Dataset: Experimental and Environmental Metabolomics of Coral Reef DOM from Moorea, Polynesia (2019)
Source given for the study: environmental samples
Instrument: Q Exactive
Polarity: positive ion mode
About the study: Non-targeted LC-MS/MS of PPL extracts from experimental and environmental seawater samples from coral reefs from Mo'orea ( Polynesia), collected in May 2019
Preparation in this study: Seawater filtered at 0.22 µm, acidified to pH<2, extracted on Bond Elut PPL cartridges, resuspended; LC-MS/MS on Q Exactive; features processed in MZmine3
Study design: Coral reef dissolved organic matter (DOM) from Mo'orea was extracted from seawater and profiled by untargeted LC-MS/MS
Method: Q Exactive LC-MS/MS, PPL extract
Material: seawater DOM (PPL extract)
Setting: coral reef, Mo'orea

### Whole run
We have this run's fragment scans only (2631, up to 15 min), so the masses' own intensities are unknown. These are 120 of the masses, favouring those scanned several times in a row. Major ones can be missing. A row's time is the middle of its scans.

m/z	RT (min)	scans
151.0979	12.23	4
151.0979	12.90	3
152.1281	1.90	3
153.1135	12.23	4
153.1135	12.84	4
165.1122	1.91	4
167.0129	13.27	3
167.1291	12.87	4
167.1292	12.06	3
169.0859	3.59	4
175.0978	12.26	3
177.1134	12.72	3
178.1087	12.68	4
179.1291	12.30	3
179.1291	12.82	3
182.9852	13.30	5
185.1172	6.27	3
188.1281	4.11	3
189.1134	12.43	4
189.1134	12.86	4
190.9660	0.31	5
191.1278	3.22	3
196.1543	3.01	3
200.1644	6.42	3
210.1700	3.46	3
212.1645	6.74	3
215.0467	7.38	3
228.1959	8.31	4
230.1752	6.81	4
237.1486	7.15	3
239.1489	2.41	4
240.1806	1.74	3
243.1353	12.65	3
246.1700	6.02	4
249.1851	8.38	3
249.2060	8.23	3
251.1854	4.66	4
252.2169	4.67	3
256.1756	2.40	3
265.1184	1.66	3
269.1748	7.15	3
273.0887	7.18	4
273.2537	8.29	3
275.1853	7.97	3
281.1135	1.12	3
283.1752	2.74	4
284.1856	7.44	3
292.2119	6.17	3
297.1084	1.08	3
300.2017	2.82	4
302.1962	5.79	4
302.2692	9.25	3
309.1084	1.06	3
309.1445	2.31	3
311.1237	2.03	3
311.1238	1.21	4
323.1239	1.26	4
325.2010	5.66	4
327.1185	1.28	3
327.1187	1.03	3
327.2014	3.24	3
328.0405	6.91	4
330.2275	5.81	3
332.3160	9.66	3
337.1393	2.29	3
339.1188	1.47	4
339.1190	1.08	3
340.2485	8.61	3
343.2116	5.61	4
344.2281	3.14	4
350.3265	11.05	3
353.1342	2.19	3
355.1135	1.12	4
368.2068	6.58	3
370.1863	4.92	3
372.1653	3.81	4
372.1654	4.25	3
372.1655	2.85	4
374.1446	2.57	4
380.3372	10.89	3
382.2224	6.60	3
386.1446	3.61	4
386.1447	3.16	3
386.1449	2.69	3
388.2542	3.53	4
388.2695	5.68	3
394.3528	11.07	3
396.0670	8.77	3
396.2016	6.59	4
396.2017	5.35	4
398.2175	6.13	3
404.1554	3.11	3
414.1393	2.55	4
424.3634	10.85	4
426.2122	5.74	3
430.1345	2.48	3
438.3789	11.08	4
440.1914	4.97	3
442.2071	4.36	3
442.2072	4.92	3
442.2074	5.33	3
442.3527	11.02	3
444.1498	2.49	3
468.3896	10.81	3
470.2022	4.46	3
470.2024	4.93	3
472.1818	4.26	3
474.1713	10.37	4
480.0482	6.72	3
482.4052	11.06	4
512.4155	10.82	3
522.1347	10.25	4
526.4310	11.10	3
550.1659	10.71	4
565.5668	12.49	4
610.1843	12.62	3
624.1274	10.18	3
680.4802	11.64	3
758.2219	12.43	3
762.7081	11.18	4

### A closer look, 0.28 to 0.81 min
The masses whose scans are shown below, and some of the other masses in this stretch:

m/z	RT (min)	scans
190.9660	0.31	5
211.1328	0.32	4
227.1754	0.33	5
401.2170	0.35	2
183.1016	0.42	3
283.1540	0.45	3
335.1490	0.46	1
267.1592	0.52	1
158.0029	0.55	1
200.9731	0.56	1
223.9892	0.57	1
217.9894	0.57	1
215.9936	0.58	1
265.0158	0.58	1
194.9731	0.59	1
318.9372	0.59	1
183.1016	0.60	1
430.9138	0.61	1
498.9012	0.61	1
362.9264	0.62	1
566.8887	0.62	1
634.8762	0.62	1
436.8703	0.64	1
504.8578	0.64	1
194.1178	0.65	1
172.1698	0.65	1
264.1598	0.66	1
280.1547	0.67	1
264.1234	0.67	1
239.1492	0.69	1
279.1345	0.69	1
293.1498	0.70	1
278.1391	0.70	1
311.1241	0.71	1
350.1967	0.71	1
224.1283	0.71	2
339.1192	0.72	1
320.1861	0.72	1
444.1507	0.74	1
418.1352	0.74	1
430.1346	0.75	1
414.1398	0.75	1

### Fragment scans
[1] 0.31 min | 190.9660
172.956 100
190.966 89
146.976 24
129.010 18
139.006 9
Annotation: Ion C7H5Cl2O2+, likely [M+H]+ of C7H4Cl2O2; structure open. Likely class: Benzene and substituted derivatives.
Annotated peaks:
- 146.976 = C6H5Cl2+ loss of CO2
- 172.956 = C7H3Cl2O+ loss of H2O
- 190.966 = C7H5Cl2O2+ precursor
Ranked candidates for C7H4Cl2O2 [M+H]+:
- 2,4-Dichlorobenzoic acid, O=C(O)c1ccc(Cl)cc1Cl 0.30
- 2,6-dichlorobenzoic acid, O=C(O)c1c(Cl)cccc1Cl 0.10
- 2,5-dichlorobenzoic acid, O=C(O)c1cc(Cl)ccc1Cl 0.09
- 3,4-dichlorobenzoic acid, O=C(O)c1ccc(Cl)c(Cl)c1 0.05
- 2,3-dichlorobenzoic acid, O=C(O)c1cccc(Cl)c1Cl 0.05
- not listed 0.41

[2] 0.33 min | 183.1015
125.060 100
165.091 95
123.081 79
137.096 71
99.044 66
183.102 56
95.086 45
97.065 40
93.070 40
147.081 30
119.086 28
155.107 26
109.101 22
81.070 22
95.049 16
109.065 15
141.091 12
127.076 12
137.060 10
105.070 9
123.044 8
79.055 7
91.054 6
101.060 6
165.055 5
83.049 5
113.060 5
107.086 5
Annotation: The ion is C10H15O3+. May be an in-source fragment.
Annotated peaks:
- 79.055 = C6H7+
- 81.070 = C6H9+
- 83.049 = C5H7O+
- 91.054 = C7H7+ loss of C3H8O3
- 93.070 = C7H9+ loss of C3H6O3
- 95.049 = C6H7O+ loss of C4H8O2
- 95.086 = C7H11+ loss of C3H4O3
- 97.065 = C6H9O+ loss of C4H6O2
- 99.044 = C5H7O2+ loss of C5H8O
- 101.060 = C5H9O2+ loss of C5H6O
- 105.070 = C8H9+ loss of C2H6O3
- 107.086 = C8H11+ loss of C2H4O3
- 109.065 = C7H9O+ loss of C3H6O2
- 109.101 = C8H13+ loss of C2H2O3
- 113.060 = C6H9O2+ loss of C4H6O
- 119.086 = C9H11+ loss of CH2O2 + H2O
- 123.044 = C7H7O2+ loss of C3H8O
- 123.081 = C8H11O+ loss of C2H4O2
- 125.060 = C7H9O2+ loss of C3H6O
- 127.076 = C7H11O2+ loss of C3H4O
- 137.060 = C8H9O2+ loss of C2H6O
- 137.096 = C9H13O+ loss of CH2O2
- 141.091 = C8H13O2+ loss of C2H2O
- 147.081 = C10H11O+ loss of 2 H2O
- 155.107 = C9H15O2+ loss of CO
- 165.091 = C10H13O2+ loss of H2O
- 183.102 = C10H15O3+ precursor

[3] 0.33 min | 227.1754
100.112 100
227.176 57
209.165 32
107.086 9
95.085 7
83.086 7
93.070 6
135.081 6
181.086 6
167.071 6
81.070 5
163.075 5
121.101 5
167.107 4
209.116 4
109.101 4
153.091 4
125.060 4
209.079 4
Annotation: The ion is C12H23N2O2+.
Annotated peaks:
- 81.070 = C6H9+
- 83.086 = C6H11+
- 93.070 = C7H9+
- 95.085 = C7H11+
- 100.112 = C6H14N+
- 107.086 = C8H11+
- 109.101 = C8H13+
- 121.101 = C9H13+
- 125.060 = C7H9O2+
- 135.081 = C9H11O+
- 153.091 = C9H13O2+ loss of C3H10N2
- 167.107 = C10H15O2+ loss of C2H8N2
- 209.165 = C12H21N2O+ loss of H2O
- 227.176 = C12H23N2O2+ precursor

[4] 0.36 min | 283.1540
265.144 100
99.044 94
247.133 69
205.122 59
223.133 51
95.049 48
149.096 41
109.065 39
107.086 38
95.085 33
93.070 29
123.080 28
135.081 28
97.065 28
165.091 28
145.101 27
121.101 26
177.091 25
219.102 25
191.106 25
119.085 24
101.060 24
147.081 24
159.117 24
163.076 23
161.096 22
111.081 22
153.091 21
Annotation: Ion C15H23O5+, likely [M+H]+ of C15H22O5; structure open.
Annotated peaks:
- 93.070 = C7H9+
- 95.049 = C6H7O+
- 95.085 = C7H11+
- 97.065 = C6H9O+
- 99.044 = C5H7O2+
- 101.060 = C5H9O2+
- 107.086 = C8H11+
- 109.065 = C7H9O+
- 111.081 = C7H11O+
- 119.085 = C9H11+
- 121.101 = C9H13+
- 123.080 = C8H11O+
- 135.081 = C9H11O+
- 145.101 = C11H13+
- 147.081 = C10H11O+
- 149.096 = C10H13O+
- 153.091 = C9H13O2+
- 159.117 = C12H15+
- 161.096 = C11H13O+
- 163.076 = C10H11O2+
- 165.091 = C10H13O2+
- 177.091 = C11H13O2+
- 191.106 = C12H15O2+ loss of C3H8O3
- 205.122 = C13H17O2+ loss of C2H6O3
- 219.102 = C13H15O3+
- 223.133 = C13H19O3+ loss of C2H4O2
- 247.133 = C15H19O3+ loss of 2 H2O
- 265.144 = C15H21O4+ loss of H2O
Ranked candidates for C15H22O5 [M+H]+:
- artemisinin, CC1CCC2C(C)C(=O)OC3OC4(C)CCC1C32OO4 0.15
- CCC1C(=O)OC2OC3(C)CCC4CCCC1C42OO3 0.07
- CC1COC2OC3(C)CCC4C(C)C(=O)CC1C24OO3 0.06
- CC1CCC2CC(=O)OC3(C)OC4(C)CCC1C23OO4 0.06
- CC12CC3OC4CCC(=O)OC4CC3OC1CCCO2 0.05
- not listed 0.61

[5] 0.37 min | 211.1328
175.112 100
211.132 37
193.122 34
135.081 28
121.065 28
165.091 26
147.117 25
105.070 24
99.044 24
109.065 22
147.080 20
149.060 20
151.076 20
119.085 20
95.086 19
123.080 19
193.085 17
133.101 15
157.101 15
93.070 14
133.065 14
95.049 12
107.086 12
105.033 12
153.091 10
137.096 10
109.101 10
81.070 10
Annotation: The ion is C12H19O3+.
Annotated peaks:
- 81.070 = C6H9+
- 93.070 = C7H9+
- 95.049 = C6H7O+
- 95.086 = C7H11+
- 99.044 = C5H7O2+
- 105.033 = C7H5O+
- 105.070 = C8H9+
- 107.086 = C8H11+
- 109.065 = C7H9O+
- 109.101 = C8H13+
- 119.085 = C9H11+ loss of C3H8O3
- 121.065 = C8H9O+ loss of C4H10O2
- 123.080 = C8H11O+ loss of C4H8O2
- 133.065 = C9H9O+
- 133.101 = C10H13+ loss of C2H6O3
- 135.081 = C9H11O+ loss of C3H8O2
- 137.096 = C9H13O+ loss of C3H6O2
- 147.080 = C10H11O+
- 147.117 = C11H15+ loss of CH2O2 + H2O
- 149.060 = C9H9O2+
- 151.076 = C9H11O2+ loss of C3H8O
- 153.091 = C9H13O2+ loss of C3H6O
- 157.101 = C12H13+ loss of 3 H2O
- 165.091 = C10H13O2+ loss of C2H6O
- 175.112 = C12H15O+ loss of 2 H2O
- 193.122 = C12H17O2+ loss of H2O
- 211.132 = C12H19O3+ precursor

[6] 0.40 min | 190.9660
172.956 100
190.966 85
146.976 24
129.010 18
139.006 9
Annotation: Ion C7H5Cl2O2+, likely [M+H]+ of C7H4Cl2O2; structure open. Likely class: Benzene and substituted derivatives.
Annotated peaks:
- 146.976 = C6H5Cl2+ loss of CO2
- 172.956 = C7H3Cl2O+ loss of H2O
- 190.966 = C7H5Cl2O2+ precursor
Ranked candidates for C7H4Cl2O2 [M+H]+:
- 2,4-Dichlorobenzoic acid, O=C(O)c1ccc(Cl)cc1Cl 0.30
- 2,6-dichlorobenzoic acid, O=C(O)c1c(Cl)cccc1Cl 0.10
- 2,5-dichlorobenzoic acid, O=C(O)c1cc(Cl)ccc1Cl 0.09
- 3,4-dichlorobenzoic acid, O=C(O)c1ccc(Cl)c(Cl)c1 0.05
- 2,3-dichlorobenzoic acid, O=C(O)c1cccc(Cl)c1Cl 0.05
- not listed 0.41

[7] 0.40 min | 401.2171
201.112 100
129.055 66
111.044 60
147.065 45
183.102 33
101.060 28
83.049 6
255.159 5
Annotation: The ion is C20H33O8+. Likely class: Carboxylic acids and derivatives.
Annotated peaks:
- 83.049 = C5H7O+
- 101.060 = C5H9O2+
- 111.044 = C6H7O2+
- 129.055 = C6H9O3+
- 147.065 = C6H11O4+
- 183.102 = C10H15O3+
- 201.112 = C10H17O4+
- 255.159 = C14H23O4+

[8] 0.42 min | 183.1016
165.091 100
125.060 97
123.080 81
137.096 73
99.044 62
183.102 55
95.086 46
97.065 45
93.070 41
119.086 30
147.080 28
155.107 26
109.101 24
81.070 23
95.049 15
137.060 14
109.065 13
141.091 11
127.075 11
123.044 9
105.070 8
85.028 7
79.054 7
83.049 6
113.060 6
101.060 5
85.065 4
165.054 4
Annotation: The ion is C10H15O3+. May be an in-source fragment.
Annotated peaks:
- 79.054 = C6H7+
- 81.070 = C6H9+
- 83.049 = C5H7O+
- 85.028 = C4H5O2+ loss of C6H10O
- 85.065 = C5H9O+ loss of C5H6O2
- 93.070 = C7H9+ loss of C3H6O3
- 95.049 = C6H7O+ loss of C4H8O2
- 95.086 = C7H11+ loss of C3H4O3
- 97.065 = C6H9O+ loss of C4H6O2
- 99.044 = C5H7O2+ loss of C5H8O
- 101.060 = C5H9O2+ loss of C5H6O
- 105.070 = C8H9+ loss of C2H6O3
- 109.065 = C7H9O+ loss of C3H6O2
- 109.101 = C8H13+ loss of C2H2O3
- 113.060 = C6H9O2+ loss of C4H6O
- 119.086 = C9H11+ loss of CH2O2 + H2O
- 123.044 = C7H7O2+ loss of C3H8O
- 123.080 = C8H11O+ loss of C2H4O2
- 125.060 = C7H9O2+ loss of C3H6O
- 127.075 = C7H11O2+ loss of C3H4O
- 137.060 = C8H9O2+ loss of C2H6O
- 137.096 = C9H13O+ loss of CH2O2
- 141.091 = C8H13O2+ loss of C2H2O
- 147.080 = C10H11O+ loss of 2 H2O
- 155.107 = C9H15O2+ loss of CO
- 165.091 = C10H13O2+ loss of H2O
- 183.102 = C10H15O3+ precursor

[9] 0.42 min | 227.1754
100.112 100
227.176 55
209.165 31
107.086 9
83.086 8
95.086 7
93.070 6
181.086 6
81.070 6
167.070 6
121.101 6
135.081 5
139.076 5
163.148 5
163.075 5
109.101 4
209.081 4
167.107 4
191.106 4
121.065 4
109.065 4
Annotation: The ion is C12H23N2O2+.
Annotated peaks:
- 81.070 = C6H9+
- 83.086 = C6H11+
- 93.070 = C7H9+
- 95.086 = C7H11+
- 100.112 = C6H14N+
- 107.086 = C8H11+
- 109.065 = C7H9O+
- 109.101 = C8H13+
- 121.065 = C8H9O+
- 121.101 = C9H13+
- 135.081 = C9H11O+
- 139.076 = C8H11O2+ loss of C4H12N2
- 167.107 = C10H15O2+ loss of C2H8N2
- 209.165 = C12H21N2O+ loss of H2O
- 227.176 = C12H23N2O2+ precursor

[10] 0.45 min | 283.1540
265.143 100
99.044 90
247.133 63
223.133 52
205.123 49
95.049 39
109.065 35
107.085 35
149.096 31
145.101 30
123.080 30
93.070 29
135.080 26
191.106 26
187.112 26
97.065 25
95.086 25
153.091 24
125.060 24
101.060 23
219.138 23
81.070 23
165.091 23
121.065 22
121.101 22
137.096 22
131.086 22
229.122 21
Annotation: The ion is C15H23O5+.
Annotated peaks:
- 81.070 = C6H9+
- 93.070 = C7H9+
- 95.049 = C6H7O+
- 95.086 = C7H11+
- 97.065 = C6H9O+
- 99.044 = C5H7O2+
- 101.060 = C5H9O2+
- 107.085 = C8H11+
- 109.065 = C7H9O+
- 121.065 = C8H9O+
- 121.101 = C9H13+
- 123.080 = C8H11O+
- 125.060 = C7H9O2+
- 131.086 = C10H11+
- 135.080 = C9H11O+
- 137.096 = C9H13O+
- 145.101 = C11H13+
- 149.096 = C10H13O+
- 153.091 = C9H13O2+
- 165.091 = C10H13O2+
- 187.112 = C13H15O+
- 191.106 = C12H15O2+ loss of C3H8O3
- 205.123 = C13H17O2+ loss of C2H6O3
- 219.138 = C14H19O2+ loss of CH2O2 + H2O
- 223.133 = C13H19O3+ loss of C2H4O2
- 229.122 = C15H17O2+ loss of 3 H2O
- 247.133 = C15H19O3+ loss of 2 H2O
- 265.143 = C15H21O4+ loss of H2O

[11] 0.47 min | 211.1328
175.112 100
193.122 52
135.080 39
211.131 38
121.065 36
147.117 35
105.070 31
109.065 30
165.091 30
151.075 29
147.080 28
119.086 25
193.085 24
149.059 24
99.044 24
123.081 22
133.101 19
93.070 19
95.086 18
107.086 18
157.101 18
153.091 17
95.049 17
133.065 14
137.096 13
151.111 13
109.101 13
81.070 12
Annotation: The ion is C12H19O3+.
Annotated peaks:
- 81.070 = C6H9+
- 93.070 = C7H9+
- 95.049 = C6H7O+
- 95.086 = C7H11+
- 99.044 = C5H7O2+
- 105.070 = C8H9+
- 107.086 = C8H11+
- 109.065 = C7H9O+
- 109.101 = C8H13+
- 119.086 = C9H11+ loss of C3H8O3
- 121.065 = C8H9O+ loss of C4H10O2
- 123.081 = C8H11O+ loss of C4H8O2
- 133.065 = C9H9O+
- 133.101 = C10H13+ loss of C2H6O3
- 135.080 = C9H11O+ loss of C3H8O2
- 137.096 = C9H13O+ loss of C3H6O2
- 147.080 = C10H11O+
- 147.117 = C11H15+ loss of CH2O2 + H2O
- 149.059 = C9H9O2+
- 151.075 = C9H11O2+ loss of C3H8O
- 151.111 = C10H15O+ loss of C2H4O2
- 153.091 = C9H13O2+ loss of C3H6O
- 157.101 = C12H13+ loss of 3 H2O
- 165.091 = C10H13O2+ loss of C2H6O
- 175.112 = C12H15O+ loss of 2 H2O
- 193.122 = C12H17O2+ loss of H2O
- 211.131 = C12H19O3+ precursor

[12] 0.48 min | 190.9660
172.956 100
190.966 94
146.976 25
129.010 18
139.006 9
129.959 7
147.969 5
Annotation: Ion C7H5Cl2O2+, likely [M+H]+ of C7H4Cl2O2; structure open. Likely class: Benzene and substituted derivatives.
Annotated peaks:
- 146.976 = C6H5Cl2+ loss of CO2
- 172.956 = C7H3Cl2O+ loss of H2O
- 190.966 = C7H5Cl2O2+ precursor
Ranked candidates for C7H4Cl2O2 [M+H]+:
- 2,4-Dichlorobenzoic acid, O=C(O)c1ccc(Cl)cc1Cl 0.30
- 2,6-dichlorobenzoic acid, O=C(O)c1c(Cl)cccc1Cl 0.10
- 2,5-dichlorobenzoic acid, O=C(O)c1cc(Cl)ccc1Cl 0.09
- 3,4-dichlorobenzoic acid, O=C(O)c1ccc(Cl)c(Cl)c1 0.05
- 2,3-dichlorobenzoic acid, O=C(O)c1cccc(Cl)c1Cl 0.05
- not listed 0.41

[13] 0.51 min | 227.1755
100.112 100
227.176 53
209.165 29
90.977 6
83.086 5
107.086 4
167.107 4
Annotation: The ion is C12H23N2O2+.
Annotated peaks:
- 83.086 = C6H11+
- 100.112 = C6H14N+
- 107.086 = C8H11+
- 167.107 = C10H15O2+ loss of C2H8N2
- 209.165 = C12H21N2O+ loss of H2O
- 227.176 = C12H23N2O2+ precursor

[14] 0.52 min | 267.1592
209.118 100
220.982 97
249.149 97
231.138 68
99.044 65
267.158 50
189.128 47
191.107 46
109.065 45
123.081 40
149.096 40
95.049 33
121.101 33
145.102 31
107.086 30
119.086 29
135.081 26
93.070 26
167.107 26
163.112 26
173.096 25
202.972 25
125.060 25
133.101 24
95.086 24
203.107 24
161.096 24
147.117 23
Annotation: The ion is C15H23O4+.
Annotated peaks:
- 93.070 = C7H9+
- 95.049 = C6H7O+
- 95.086 = C7H11+
- 99.044 = C5H7O2+
- 107.086 = C8H11+
- 109.065 = C7H9O+
- 119.086 = C9H11+
- 121.101 = C9H13+
- 123.081 = C8H11O+
- 125.060 = C7H9O2+
- 133.101 = C10H13+
- 135.081 = C9H11O+
- 145.102 = C11H13+
- 147.117 = C11H15+
- 149.096 = C10H13O+
- 161.096 = C11H13O+
- 163.112 = C11H15O+
- 167.107 = C10H15O2+
- 173.096 = C12H13O+
- 189.128 = C13H17O+ loss of C2H6O3
- 191.107 = C12H15O2+ loss of C3H8O2
- 203.107 = C13H15O2+
- 209.118 = C12H17O3+ loss of C3H6O
- 231.138 = C15H19O2+ loss of 2 H2O
- 249.149 = C15H21O3+ loss of H2O
- 267.158 = C15H23O4+ precursor

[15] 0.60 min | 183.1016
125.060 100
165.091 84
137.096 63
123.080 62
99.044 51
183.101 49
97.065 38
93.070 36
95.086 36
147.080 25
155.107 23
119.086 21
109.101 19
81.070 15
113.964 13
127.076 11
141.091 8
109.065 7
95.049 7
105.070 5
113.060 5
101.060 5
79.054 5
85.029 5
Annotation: The ion is C10H15O3+.
Annotated peaks:
- 79.054 = C6H7+
- 81.070 = C6H9+
- 85.029 = C4H5O2+ loss of C6H10O
- 93.070 = C7H9+ loss of C3H6O3
- 95.049 = C6H7O+ loss of C4H8O2
- 95.086 = C7H11+ loss of C3H4O3
- 97.065 = C6H9O+ loss of C4H6O2
- 99.044 = C5H7O2+ loss of C5H8O
- 101.060 = C5H9O2+ loss of C5H6O
- 105.070 = C8H9+ loss of C2H6O3
- 109.065 = C7H9O+ loss of C3H6O2
- 109.101 = C8H13+ loss of C2H2O3
- 113.060 = C6H9O2+ loss of C4H6O
- 119.086 = C9H11+ loss of CH2O2 + H2O
- 123.080 = C8H11O+ loss of C2H4O2
- 125.060 = C7H9O2+ loss of C3H6O
- 127.076 = C7H11O2+ loss of C3H4O
- 137.096 = C9H13O+ loss of CH2O2
- 141.091 = C8H13O2+ loss of C2H2O
- 147.080 = C10H11O+ loss of 2 H2O
- 155.107 = C9H15O2+ loss of CO
- 165.091 = C10H13O2+ loss of H2O
- 183.101 = C10H15O3+ precursor

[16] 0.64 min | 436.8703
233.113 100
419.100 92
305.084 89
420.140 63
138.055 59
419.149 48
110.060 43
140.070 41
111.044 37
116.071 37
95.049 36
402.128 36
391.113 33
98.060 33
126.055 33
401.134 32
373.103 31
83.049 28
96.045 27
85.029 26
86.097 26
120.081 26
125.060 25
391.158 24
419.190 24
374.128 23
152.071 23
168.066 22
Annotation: Low-mass fragments fit 168.066 C8H10NO3+, 152.071 C8H10NO2+, 140.070 C7H10NO2+, 138.055 C7H8NO2+, 126.055 C6H8NO2+, 125.060 C7H9O2+, 120.081 C8H10N+, 116.071 C5H10NO2+, 111.044 C6H7O2+, 110.060 C6H8NO+, 98.060 C5H8NO+, 96.045 C5H6NO+, 95.049 C6H7O+, 86.097 C5H12N+, 85.029 C4H5O2+, 83.049 C5H7O+.

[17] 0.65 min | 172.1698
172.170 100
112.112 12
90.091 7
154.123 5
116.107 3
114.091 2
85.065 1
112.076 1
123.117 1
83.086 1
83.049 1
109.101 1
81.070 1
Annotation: Ion C10H22NO+, likely [M+H]+ of C10H21NO; structure open.
Annotated peaks:
- 81.070 = C6H9+
- 83.049 = C5H7O+
- 83.086 = C6H11+ loss of C4H11NO
- 85.065 = C5H9O+ loss of C5H13N
- 90.091 = C4H12NO+ loss of C6H10
- 109.101 = C8H13+
- 112.112 = C7H14N+ loss of C3H8O
- 114.091 = C6H12NO+ loss of C4H10
- 116.107 = C6H14NO+ loss of C4H8
- 123.117 = C9H15+
- 172.170 = C10H22NO+ precursor

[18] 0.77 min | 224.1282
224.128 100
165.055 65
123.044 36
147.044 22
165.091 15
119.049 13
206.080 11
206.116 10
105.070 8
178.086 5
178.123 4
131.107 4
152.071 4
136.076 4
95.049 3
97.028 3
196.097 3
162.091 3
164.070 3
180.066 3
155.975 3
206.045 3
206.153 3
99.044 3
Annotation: The ion is C12H18NO3+.
Annotated peaks:
- 95.049 = C6H7O+
- 97.028 = C5H5O2+
- 99.044 = C5H7O2+
- 105.070 = C8H9+
- 119.049 = C8H7O+
- 123.044 = C7H7O2+
- 131.107 = C7H15O2+ loss of C5H3NO
- 136.076 = C8H10NO+ loss of C4H8O2
- 147.044 = C9H7O2+
- 152.071 = C8H10NO2+ loss of C4H8O
- 162.091 = C10H12NO+ loss of C2H6O2
- 164.070 = C9H10NO2+ loss of C3H8O
- 165.055 = C9H9O3+ loss of C3H9N
- 165.091 = C10H13O2+ loss of C2H5NO
- 178.086 = C10H12NO2+ loss of C2H6O
- 178.123 = C11H16NO+ loss of CH2O2
- 180.066 = C9H10NO3+ loss of C3H8
- 196.097 = C10H14NO3+ loss of C2H4
- 224.128 = C12H18NO3+ precursor

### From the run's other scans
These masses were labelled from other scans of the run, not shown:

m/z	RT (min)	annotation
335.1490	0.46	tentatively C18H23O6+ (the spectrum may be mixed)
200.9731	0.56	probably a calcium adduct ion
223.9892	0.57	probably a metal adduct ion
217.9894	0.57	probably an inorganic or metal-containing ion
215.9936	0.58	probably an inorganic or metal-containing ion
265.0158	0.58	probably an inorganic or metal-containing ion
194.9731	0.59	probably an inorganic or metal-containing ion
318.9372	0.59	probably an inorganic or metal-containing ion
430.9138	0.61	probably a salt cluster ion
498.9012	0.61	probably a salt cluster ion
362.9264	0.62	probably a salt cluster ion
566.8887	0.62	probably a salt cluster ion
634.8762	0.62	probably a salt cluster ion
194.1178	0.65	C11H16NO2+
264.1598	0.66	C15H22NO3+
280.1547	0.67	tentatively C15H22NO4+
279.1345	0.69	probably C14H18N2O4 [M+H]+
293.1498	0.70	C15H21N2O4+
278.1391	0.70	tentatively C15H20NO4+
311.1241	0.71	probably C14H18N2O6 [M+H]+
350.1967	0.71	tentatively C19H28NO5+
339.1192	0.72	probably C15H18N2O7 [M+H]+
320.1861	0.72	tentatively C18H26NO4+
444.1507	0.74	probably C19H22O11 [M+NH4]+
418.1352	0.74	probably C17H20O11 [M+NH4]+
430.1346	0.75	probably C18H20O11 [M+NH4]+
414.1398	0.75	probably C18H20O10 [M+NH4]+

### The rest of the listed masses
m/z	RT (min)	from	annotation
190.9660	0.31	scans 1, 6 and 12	probably C7H4Cl2O2 [M+H]+
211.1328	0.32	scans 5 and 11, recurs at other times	C12H19O3+ (perhaps background, or a peak's tail)
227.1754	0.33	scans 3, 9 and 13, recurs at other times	C12H23N2O2+ (perhaps background, or a peak's tail)
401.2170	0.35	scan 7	C20H33O8+
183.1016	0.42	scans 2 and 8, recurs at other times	C10H15O3+ (perhaps background, or a peak's tail)
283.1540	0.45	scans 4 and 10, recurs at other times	probably C15H22O5 [M+H]+ (perhaps background, or a peak's tail)
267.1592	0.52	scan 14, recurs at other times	C15H23O4+ (perhaps background, or a peak's tail)
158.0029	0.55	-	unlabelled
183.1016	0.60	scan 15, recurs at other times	C10H15O3+ (perhaps background, or a peak's tail)
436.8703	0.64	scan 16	unlabelled
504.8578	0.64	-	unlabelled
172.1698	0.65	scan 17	probably C10H21NO [M+H]+
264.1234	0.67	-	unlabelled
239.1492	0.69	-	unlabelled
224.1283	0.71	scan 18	C12H18NO3+